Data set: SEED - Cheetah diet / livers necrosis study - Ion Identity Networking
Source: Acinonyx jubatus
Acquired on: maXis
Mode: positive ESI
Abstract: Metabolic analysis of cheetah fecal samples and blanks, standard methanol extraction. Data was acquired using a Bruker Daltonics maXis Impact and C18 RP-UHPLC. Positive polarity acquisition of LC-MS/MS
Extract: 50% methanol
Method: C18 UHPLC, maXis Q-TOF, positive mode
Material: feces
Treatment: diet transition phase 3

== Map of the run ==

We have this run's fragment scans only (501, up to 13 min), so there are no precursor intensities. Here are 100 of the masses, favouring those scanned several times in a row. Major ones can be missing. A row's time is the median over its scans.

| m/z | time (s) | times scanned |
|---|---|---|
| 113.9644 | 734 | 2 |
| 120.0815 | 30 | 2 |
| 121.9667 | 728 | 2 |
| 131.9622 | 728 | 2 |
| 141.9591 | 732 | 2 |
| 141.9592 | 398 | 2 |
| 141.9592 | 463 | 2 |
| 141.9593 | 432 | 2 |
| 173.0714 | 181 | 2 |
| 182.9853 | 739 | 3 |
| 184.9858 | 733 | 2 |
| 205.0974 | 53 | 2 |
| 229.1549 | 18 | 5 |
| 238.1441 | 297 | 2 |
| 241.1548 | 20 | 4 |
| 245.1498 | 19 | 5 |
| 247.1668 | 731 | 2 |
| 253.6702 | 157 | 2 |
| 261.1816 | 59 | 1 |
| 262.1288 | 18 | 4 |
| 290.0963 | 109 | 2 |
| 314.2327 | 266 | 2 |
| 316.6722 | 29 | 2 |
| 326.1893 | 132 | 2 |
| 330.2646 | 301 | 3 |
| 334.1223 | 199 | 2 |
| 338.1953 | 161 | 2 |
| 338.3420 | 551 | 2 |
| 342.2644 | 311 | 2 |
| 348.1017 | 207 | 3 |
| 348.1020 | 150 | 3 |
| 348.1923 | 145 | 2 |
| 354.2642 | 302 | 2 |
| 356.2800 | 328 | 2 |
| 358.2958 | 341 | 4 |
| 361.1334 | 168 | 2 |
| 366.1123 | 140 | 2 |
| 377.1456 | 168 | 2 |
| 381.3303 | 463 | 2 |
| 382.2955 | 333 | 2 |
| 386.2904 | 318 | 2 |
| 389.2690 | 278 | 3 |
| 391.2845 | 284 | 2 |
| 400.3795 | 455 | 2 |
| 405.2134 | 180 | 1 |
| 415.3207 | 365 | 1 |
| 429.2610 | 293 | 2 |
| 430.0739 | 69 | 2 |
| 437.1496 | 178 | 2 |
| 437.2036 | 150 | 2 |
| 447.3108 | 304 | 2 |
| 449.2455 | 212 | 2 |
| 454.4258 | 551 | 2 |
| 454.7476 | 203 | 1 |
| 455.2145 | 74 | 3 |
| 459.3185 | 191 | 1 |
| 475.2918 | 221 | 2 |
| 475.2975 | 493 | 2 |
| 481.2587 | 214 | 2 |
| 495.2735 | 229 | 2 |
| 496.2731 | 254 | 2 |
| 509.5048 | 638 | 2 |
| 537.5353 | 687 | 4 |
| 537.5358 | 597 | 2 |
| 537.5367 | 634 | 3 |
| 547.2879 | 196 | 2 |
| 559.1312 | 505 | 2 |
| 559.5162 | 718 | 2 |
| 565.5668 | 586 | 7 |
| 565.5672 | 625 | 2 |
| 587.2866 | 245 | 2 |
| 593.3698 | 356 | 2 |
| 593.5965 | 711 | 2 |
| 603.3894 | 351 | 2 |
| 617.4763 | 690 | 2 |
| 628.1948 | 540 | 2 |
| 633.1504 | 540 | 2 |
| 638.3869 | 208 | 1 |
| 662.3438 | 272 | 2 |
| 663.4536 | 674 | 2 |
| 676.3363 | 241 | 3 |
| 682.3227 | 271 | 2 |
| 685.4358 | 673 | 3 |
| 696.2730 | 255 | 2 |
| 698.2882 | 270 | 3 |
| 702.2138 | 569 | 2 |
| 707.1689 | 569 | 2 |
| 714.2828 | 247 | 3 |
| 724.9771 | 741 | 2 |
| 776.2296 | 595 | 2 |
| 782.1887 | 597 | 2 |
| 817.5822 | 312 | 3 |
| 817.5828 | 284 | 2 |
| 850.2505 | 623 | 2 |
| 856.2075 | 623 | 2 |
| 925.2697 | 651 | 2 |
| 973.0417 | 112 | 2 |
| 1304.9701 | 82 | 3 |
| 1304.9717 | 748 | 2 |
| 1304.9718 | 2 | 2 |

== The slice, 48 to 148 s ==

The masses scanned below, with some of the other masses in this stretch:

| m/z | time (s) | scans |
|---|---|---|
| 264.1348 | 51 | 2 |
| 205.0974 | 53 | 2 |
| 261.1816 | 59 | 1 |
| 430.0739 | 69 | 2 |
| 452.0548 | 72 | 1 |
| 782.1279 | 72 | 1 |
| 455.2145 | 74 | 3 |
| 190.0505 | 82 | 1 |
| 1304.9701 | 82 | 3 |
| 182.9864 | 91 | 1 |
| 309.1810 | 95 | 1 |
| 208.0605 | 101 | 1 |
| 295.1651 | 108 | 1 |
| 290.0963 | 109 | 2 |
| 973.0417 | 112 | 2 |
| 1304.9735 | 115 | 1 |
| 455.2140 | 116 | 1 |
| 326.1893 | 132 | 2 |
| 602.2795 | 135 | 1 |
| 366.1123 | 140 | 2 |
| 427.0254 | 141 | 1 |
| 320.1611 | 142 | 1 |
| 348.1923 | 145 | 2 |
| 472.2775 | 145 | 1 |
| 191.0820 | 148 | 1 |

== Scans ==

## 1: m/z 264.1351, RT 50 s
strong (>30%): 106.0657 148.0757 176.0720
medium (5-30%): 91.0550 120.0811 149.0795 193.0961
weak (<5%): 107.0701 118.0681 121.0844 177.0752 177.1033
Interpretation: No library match. No formula scored well. Fragments with one fitting formula: 120.0811 C8H10N+, 106.0657 C7H8N+, 91.0550 C7H7+.

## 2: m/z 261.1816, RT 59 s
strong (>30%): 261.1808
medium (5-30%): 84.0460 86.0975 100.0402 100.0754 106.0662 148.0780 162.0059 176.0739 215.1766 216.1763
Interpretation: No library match. No formula scored well. Mass differences fit CH2O2 to 215.1766. Fragments with one fitting formula: 100.0402 C4H6NO2+.

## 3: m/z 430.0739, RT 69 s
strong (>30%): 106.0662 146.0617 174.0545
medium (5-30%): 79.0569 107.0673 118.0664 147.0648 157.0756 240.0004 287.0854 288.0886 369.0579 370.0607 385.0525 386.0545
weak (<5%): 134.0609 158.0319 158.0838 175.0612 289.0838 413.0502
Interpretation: Best ion formula, uncertain: C16H20N3O7S2+.
Peaks: 106.0662 = C7H8N+ | 118.0664 = C8H8N+ | 240.0004 = C6H10NO5S2+ | 287.0854 = C15H15N2O2S+ | 369.0579 = C15H17N2O5S2+ (loss of CH3NO2) | 385.0525 = C15H17N2O6S2+ (loss of CH3NO) | 413.0502 = C16H17N2O7S2+ (loss of NH3)

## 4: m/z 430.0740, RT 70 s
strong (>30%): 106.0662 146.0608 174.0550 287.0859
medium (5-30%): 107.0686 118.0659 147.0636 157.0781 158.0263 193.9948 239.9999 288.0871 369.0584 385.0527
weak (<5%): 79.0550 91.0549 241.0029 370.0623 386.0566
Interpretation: Best ion formula, uncertain: C16H20N3O7S2+.
Peaks: 106.0662 = C7H8N+ | 118.0659 = C8H8N+ | 146.0608 = C9H8NO+ | 174.0550 = C10H8NO2+ | 193.9948 = C5H8NO3S2+ | 239.9999 = C6H10NO5S2+ | 287.0859 = C15H15N2O2S+ | 369.0584 = C15H17N2O5S2+ (loss of CH3NO2) | 385.0527 = C15H17N2O6S2+ (loss of CH3NO)

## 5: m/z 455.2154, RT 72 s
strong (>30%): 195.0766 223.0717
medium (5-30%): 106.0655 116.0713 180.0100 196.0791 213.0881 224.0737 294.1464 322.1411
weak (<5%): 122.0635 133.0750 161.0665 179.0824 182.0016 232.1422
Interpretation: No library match. No formula scored well. Fragments with one fitting formula: 116.0713 C5H10NO2+, 106.0655 C7H8N+.

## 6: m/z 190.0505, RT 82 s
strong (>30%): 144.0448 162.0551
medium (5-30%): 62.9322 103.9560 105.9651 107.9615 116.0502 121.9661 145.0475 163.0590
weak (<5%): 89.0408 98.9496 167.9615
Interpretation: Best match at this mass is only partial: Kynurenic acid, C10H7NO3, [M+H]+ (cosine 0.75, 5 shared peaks). Tentative formulas, best first: C10H8NO3+ 0.82. Top candidate: [M+H]+ of C10H7NO3. If C10H8NO3+: fragments: 162.0551 C9H8NO2+, 144.0448 C9H6NO+, 116.0502 C8H6N+. Mass differences fit CO to 162.0551, CH2O2 to 144.0448, C2H2O3 to 116.0502.

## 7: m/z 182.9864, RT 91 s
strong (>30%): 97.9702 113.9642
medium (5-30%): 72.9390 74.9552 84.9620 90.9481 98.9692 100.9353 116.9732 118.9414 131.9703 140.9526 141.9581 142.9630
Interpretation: Likely inorganic or metal-containing ion.

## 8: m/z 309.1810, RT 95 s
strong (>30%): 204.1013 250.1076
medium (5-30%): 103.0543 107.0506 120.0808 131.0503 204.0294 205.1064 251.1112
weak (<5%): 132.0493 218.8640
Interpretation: Best ion formula, uncertain: C16H25N2O4+. The call may need more than this one scan.

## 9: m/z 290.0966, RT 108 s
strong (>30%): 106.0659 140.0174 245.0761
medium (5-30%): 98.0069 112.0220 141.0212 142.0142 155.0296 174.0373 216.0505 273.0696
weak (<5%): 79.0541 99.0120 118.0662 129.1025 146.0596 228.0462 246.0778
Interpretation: Best ion formula, uncertain: C14H16N3O2S+.
Peaks: 79.0541 = C6H7+ | 98.0069 = C4H4NS+ | 106.0659 = C7H8N+ | 112.0220 = C5H6NS+ | 118.0662 = C8H8N+ | 140.0174 = C6H6NOS+ | 174.0373 = C10H8NS+ | 245.0761 = C13H13N2OS+ (loss of CH3NO) | 273.0696 = C14H13N2O2S+ (loss of NH3)

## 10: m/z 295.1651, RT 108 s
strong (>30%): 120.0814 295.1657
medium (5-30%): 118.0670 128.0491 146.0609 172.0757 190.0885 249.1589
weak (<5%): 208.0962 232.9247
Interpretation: Likely H-Tyr-Leu-OH, CC(C)CC(NC(=O)C(N)Cc1ccc(O)cc1)C(=O)O or a close isomer (C15H22N2O4, [M+H]+). Class: Carboxylic acids and derivatives. A better scan would help confirm this.
Peaks: 120.0814 = C8H10N+ | 128.0491 = C9H6N+ | 146.0609 = C9H8NO+ | 295.1657 = C15H23N2O4+ (precursor)
Possible structures for C15H22N2O4 [M+H]+ (probability): 0.36 H-Tyr-Leu-OH, CC(C)CC(NC(=O)C(N)Cc1ccc(O)cc1)C(=O)O | 0.08 H-Tyr-Ile-OH, CCC(C)C(NC(=O)C(N)Cc1ccc(O)cc1)C(=O)O | 0.56 other

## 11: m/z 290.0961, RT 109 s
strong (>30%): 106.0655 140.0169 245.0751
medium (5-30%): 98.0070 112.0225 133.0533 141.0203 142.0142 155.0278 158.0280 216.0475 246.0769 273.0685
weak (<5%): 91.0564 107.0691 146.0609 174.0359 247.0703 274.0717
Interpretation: Best ion formula, uncertain: C14H16N3O2S+.
Peaks: 98.0070 = C4H4NS+ | 106.0655 = C7H8N+ | 112.0225 = C5H6NS+ | 140.0169 = C6H6NOS+ | 155.0278 = C6H7N2OS+ | 158.0280 = C6H8NO2S+ | 245.0751 = C13H13N2OS+ (loss of CH3NO)

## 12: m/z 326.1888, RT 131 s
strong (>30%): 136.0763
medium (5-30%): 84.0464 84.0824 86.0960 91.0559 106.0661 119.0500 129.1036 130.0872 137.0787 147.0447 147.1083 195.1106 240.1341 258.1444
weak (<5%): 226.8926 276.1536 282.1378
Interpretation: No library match. No formula scored well. Fragments with one fitting formula: 136.0763 C8H10NO+, 130.0872 C6H12NO2+, 106.0661 C7H8N+.

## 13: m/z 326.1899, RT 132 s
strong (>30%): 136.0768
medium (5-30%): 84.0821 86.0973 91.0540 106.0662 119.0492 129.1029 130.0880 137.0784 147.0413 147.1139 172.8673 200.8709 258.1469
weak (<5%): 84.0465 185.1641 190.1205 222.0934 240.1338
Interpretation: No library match. Tentative formulas, best first: C16H28N3O2S+ 0.10. Fragments with one fitting formula: 147.1139 C6H15N2O2+, 136.0768 C8H10NO+, 129.1029 C6H13N2O+, 91.0540 C7H7+, 86.0973 C5H12N+.

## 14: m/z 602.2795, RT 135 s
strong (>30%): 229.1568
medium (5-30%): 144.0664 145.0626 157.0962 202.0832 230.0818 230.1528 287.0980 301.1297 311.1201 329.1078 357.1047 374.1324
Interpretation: Best ion formula, uncertain: C24H40N7O11+. A better scan would help confirm this.

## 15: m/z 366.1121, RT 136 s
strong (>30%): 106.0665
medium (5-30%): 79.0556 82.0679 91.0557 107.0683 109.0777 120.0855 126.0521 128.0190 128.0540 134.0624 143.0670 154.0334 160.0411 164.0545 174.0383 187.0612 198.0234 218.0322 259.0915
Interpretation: Ion C16H20N3O5S+, likely [M+H]+ of C16H19N3O5S; structure open.
Peaks: 106.0665 = C7H8N+ | 120.0855 = C5H14NS+ | 128.0540 = C6H10NS+ | 154.0334 = C7H8NOS+ | 174.0383 = C10H8NS+ | 187.0612 = C8H11O5+ | 198.0234 = C8H8NO3S+ | 259.0915 = C14H15N2OS+
Possible structures for C16H19N3O5S [M+H]+ (probability): 0.14 cefroxadine, COC1=C(C(=O)O)N2C(=O)C(NC(=O)C(N)C3=CCC=CC3)C2SC1 | 0.03 CC1(C)C(C(=O)O)N2C(=O)C(NC(=O)C(N)c3ccccc3)C2S1=O | 0.83 other

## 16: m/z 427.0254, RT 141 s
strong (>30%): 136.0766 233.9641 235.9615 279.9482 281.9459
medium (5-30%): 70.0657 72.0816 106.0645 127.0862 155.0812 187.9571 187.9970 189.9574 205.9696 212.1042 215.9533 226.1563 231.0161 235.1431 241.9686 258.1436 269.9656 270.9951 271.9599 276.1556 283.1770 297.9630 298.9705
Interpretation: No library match. No formula scored well. Fragments with one fitting formula: 136.0766 C8H10NO+, 72.0816 C4H10N+, 70.0657 C4H8N+.

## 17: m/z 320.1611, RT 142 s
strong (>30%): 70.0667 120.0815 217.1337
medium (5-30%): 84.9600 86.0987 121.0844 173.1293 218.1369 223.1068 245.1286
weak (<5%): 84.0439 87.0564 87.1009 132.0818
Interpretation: Ion formula C16H22N3O4+; adduct and structure open. Class: Polypeptides.
Peaks: 84.0439 = C4H6NO+ | 87.0564 = C3H7N2O+ | 120.0815 = C8H10N+ | 132.0818 = C9H10N+ | 173.1293 = C8H17N2O2+ | 217.1337 = C13H17N2O+ | 245.1286 = C14H17N2O2+ (loss of C2H5NO2)

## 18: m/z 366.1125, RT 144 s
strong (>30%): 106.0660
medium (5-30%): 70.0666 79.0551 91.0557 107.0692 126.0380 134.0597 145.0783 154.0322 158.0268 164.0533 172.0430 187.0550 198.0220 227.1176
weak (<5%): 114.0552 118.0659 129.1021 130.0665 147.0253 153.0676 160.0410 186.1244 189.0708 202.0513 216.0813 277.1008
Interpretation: Ion C16H20N3O5S+, likely [M+H]+ of C16H19N3O5S; structure open.
Peaks: 79.0551 = C6H7+ | 106.0660 = C7H8N+ | 118.0659 = C8H8N+ | 126.0380 = C6H8NS+ | 134.0597 = C8H8NO+ | 154.0322 = C7H8NOS+ | 158.0268 = C6H8NO2S+ | 164.0533 = C9H10NS+ | 172.0430 = C7H10NO2S+ | 198.0220 = C8H8NO3S+ | 202.0513 = C11H8NO3+ | 277.1008 = C14H17N2O2S+ (loss of C2H3NO3)
Possible structures for C16H19N3O5S [M+H]+ (probability): 0.24 CC1=C(C(=O)O)NC(C(NC(=O)C(N)c2ccccc2)C(=O)O)SC1 | 0.04 CC1CSC2C(NC(=O)C(N)c3ccccc3)C(=O)N2C1(O)C(=O)O | 0.72 other

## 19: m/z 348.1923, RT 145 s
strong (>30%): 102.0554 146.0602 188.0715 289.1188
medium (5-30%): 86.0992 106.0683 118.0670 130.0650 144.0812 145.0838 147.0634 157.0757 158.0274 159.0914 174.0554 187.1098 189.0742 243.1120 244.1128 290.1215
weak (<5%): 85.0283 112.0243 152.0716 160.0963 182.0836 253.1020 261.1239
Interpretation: Ion C18H26N3O4+, likely [M]+ of C18H26N3O4; structure open. Class: Carboxylic acids and derivatives.
Peaks: 85.0283 = C4H5O2+ | 102.0554 = C4H8NO2+ | 130.0650 = C9H8N+ | 144.0812 = C10H10N+ | 146.0602 = C9H8NO+ | 157.0757 = C10H9N2+ | 159.0914 = C10H11N2+ | 174.0554 = C10H8NO2+ | 188.0715 = C11H10NO2+ | 289.1188 = C15H17N2O4+ (loss of C3H9N)
Possible structures for C18H26N3O4 [M]+ (probability): 0.19 C[N+](C)(C)CC(O)CC(=O)NC(Cc1c[nH]c2ccccc12)C(=O)O (in silico) | 0.81 other

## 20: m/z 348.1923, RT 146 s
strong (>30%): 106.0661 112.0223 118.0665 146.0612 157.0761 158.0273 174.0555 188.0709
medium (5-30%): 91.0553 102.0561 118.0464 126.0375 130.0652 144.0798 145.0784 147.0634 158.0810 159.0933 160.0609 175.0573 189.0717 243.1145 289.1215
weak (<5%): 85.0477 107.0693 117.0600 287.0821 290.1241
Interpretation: Ion C18H26N3O4+, likely [M]+ of C18H26N3O4; structure open. Class: Carboxylic acids and derivatives. A better scan would help confirm this.
Peaks: 91.0553 = C7H7+ | 102.0561 = C4H8NO2+ | 106.0661 = C7H8N+ | 118.0665 = C8H8N+ | 130.0652 = C9H8N+ | 146.0612 = C9H8NO+ | 157.0761 = C10H9N2+ | 160.0609 = C6H10NO4+ | 174.0555 = C10H8NO2+ | 188.0709 = C11H10NO2+ | 243.1145 = C14H15N2O2+
Possible structures for C18H26N3O4 [M]+ (probability): 0.15 C[N+](C)(C)CC(O)CC(=O)NC(Cc1c[nH]c2ccccc12)C(=O)O (in silico) | 0.85 other

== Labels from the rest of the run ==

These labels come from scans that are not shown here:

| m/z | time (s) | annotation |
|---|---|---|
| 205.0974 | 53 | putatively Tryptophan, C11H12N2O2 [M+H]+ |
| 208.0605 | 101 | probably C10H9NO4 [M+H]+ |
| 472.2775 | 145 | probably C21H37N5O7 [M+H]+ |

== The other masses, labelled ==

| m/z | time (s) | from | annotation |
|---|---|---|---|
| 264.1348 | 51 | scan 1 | unlabelled |
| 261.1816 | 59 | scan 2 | unlabelled |
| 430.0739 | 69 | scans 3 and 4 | tentatively C16H20N3O7S2+ |
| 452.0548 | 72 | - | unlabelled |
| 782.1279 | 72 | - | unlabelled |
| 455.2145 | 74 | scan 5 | unlabelled |
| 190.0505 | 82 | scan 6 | unlabelled |
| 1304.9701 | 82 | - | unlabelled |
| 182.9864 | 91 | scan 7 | probably an inorganic or metal-containing ion |
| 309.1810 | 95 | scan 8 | tentatively C16H25N2O4+ |
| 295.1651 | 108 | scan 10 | likely H-Tyr-Leu-OH or an isomer, C15H22N2O4 [M+H]+ |
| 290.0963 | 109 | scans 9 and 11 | tentatively C14H16N3O2S+ |
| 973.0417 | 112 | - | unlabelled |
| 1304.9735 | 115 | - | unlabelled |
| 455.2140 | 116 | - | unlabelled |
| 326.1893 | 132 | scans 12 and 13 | unlabelled |
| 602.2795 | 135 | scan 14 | tentatively C24H40N7O11+ |
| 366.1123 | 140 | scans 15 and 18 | probably C16H19N3O5S [M+H]+ |
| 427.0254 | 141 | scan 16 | unlabelled |
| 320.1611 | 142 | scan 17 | C16H22N3O4+ |
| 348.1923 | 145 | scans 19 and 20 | probably C18H26N3O4 [M]+ |
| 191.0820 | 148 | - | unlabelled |